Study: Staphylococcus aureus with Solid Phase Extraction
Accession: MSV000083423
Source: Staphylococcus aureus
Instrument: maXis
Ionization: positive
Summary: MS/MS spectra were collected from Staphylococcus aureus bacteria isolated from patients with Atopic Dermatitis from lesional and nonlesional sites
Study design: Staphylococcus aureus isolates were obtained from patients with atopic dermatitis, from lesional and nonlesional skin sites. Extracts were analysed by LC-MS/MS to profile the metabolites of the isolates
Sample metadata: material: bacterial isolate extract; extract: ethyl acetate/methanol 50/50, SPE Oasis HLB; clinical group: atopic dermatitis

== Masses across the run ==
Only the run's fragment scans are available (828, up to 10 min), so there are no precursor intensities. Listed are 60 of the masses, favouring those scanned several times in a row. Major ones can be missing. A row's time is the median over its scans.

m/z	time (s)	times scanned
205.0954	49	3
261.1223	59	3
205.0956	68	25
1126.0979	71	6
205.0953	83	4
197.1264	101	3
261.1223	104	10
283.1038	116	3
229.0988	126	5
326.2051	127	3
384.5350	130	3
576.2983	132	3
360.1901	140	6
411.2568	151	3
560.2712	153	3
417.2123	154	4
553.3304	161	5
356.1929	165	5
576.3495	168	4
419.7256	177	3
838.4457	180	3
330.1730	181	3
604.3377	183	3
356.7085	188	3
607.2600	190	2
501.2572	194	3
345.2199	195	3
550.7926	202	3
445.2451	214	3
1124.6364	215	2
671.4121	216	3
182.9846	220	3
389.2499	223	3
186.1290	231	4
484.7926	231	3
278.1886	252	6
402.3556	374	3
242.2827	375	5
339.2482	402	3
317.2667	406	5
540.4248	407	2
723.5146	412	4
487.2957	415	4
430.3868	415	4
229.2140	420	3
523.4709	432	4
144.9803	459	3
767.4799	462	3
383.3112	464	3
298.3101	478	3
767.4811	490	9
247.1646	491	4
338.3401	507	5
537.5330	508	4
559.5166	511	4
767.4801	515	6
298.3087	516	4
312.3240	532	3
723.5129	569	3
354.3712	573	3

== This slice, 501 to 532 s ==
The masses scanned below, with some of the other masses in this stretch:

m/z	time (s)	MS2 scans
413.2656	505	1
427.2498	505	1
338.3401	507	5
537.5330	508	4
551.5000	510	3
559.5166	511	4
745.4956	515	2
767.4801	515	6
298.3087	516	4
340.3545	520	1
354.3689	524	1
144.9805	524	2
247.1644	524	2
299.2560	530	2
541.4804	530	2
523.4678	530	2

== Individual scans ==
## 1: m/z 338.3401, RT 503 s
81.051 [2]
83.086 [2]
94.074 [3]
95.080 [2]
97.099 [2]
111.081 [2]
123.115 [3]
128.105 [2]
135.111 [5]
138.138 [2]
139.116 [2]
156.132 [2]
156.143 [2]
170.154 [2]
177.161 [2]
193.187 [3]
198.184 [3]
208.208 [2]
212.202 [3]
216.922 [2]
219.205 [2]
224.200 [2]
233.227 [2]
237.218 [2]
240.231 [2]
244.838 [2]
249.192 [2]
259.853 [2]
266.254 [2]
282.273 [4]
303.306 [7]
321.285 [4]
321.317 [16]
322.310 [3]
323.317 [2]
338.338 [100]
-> A weak lead: FA 22:1 amide, C22H43NO, [M+H]+.
Assigned peaks: 83.086 C6H11+; 97.099 C7H13+; 111.081 C7H11O+; 123.115 C9H15+; 128.105 C7H14NO+; 170.154 C10H20NO+; 177.161 C13H21+; 198.184 C12H24NO+; 212.202 C13H26NO+; 224.200 C14H26NO+; 237.218 C16H29O+; 240.231 C15H30NO+ (loss of C7H14); 303.306 C22H39+ (loss of H2O + NH3); 321.317 C22H41O+ (loss of NH3); 322.310 C21H40NO+ (loss of CH4); 338.338 C22H44NO+ (precursor)

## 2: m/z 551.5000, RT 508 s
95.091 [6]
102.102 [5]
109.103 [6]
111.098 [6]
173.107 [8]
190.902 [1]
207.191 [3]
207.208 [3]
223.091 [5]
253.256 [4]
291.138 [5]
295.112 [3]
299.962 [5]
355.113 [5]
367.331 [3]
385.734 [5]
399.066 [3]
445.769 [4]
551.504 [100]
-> Best ion formula, uncertain: C35H67O4+. A better scan would help confirm this.

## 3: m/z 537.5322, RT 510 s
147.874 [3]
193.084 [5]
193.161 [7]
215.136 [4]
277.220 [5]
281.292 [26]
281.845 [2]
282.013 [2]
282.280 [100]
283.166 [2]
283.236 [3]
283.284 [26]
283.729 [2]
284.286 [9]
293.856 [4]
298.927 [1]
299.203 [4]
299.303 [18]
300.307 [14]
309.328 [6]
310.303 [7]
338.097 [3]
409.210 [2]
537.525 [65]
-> Ranked ion formulas (unconfirmed): C34H69N2O2+, score 0.29.

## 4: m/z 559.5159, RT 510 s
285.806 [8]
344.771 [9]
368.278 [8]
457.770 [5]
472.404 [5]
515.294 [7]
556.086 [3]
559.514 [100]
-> Ion formula C34H68N2NaO2+; adduct and structure open. Another ion of the same compound would help confirm this.

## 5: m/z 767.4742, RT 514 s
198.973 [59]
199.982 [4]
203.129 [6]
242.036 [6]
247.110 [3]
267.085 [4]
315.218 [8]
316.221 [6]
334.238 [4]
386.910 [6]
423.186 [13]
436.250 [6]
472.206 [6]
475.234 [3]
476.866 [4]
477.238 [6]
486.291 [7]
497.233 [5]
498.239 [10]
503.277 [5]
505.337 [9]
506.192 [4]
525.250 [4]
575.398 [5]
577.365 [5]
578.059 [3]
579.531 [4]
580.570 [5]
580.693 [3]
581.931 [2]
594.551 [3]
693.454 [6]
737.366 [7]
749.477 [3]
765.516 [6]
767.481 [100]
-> Best ion formula, uncertain: C40H73NaO10P+. A better scan would help confirm this.

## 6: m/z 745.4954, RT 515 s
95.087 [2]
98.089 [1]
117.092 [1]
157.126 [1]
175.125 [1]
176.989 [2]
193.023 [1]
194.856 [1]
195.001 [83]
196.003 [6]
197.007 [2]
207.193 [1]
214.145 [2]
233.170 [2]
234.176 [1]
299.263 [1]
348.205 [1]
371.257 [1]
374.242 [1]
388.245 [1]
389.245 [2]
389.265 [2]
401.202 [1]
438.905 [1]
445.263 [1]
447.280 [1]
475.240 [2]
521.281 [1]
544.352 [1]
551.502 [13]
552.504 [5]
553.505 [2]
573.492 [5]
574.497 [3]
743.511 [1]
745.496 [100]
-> Ion C38H75NaO10P+, likely [M+Na]+ of C38H75O10P; structure open. Likely class: Glycerophospholipids.

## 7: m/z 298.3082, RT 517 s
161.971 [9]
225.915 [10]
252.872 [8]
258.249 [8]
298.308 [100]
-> Best ion formula, uncertain: C19H40NO+.

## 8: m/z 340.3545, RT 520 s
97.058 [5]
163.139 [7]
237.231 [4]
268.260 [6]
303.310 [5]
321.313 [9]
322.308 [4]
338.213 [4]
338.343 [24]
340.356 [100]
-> Ion formula C22H46NO+; adduct and structure open. A better scan would help confirm this.

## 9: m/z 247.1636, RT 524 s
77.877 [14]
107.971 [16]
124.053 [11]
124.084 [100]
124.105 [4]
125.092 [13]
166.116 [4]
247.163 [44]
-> Ion formula C12H19N6+; adduct and structure open. A better scan would help confirm this. Much of the strong signal is not assigned to this ion.

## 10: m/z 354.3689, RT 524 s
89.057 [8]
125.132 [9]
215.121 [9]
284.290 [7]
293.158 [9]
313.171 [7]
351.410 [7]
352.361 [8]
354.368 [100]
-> Best ion formula, uncertain: C23H48NO+. A better scan would help confirm this.

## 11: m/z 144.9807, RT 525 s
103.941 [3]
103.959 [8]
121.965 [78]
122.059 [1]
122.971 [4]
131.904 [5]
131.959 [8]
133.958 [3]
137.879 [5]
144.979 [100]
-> Likely inorganic or metal-containing ion.

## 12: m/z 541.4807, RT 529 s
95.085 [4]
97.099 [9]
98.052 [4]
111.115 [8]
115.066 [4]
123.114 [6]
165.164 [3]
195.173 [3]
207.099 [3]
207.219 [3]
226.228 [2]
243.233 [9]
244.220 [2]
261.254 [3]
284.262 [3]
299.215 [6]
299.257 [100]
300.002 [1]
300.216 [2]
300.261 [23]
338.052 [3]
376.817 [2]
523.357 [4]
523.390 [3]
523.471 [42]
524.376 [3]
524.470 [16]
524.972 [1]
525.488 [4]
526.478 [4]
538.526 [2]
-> Ion C33H65O5+, likely [M+H]+ of C33H64O5; structure open. Likely class: Glycerolipids.
Assigned peaks: 97.099 C7H13+; 111.115 C8H15+; 243.233 C15H31O2+; 299.257 C18H35O3+; 523.471 C33H63O4+ (loss of H2O)

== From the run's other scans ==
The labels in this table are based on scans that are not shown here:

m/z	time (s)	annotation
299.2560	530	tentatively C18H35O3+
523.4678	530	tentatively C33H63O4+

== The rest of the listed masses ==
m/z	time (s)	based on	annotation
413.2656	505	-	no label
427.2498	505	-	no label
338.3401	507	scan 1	tentatively FA 22:1 amide, C22H43NO [M+H]+, usually a lab contaminant
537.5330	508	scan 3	no label
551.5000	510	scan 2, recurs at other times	tentatively C35H67O4+ (perhaps background, or a peak's tail)
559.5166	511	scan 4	probably C34H68N2NaO2+
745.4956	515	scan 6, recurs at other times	probably C38H75O10P [M+Na]+ (perhaps background, or a peak's tail)
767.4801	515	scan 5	tentatively C40H73NaO10P+
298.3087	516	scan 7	tentatively C19H40NO+
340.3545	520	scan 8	probably C22H46NO+
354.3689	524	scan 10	tentatively C23H48NO+
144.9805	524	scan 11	probably an inorganic or metal-containing ion
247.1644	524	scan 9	probably C12H19N6+ (the spectrum may be mixed)
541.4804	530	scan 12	probably C33H64O5 [M+H]+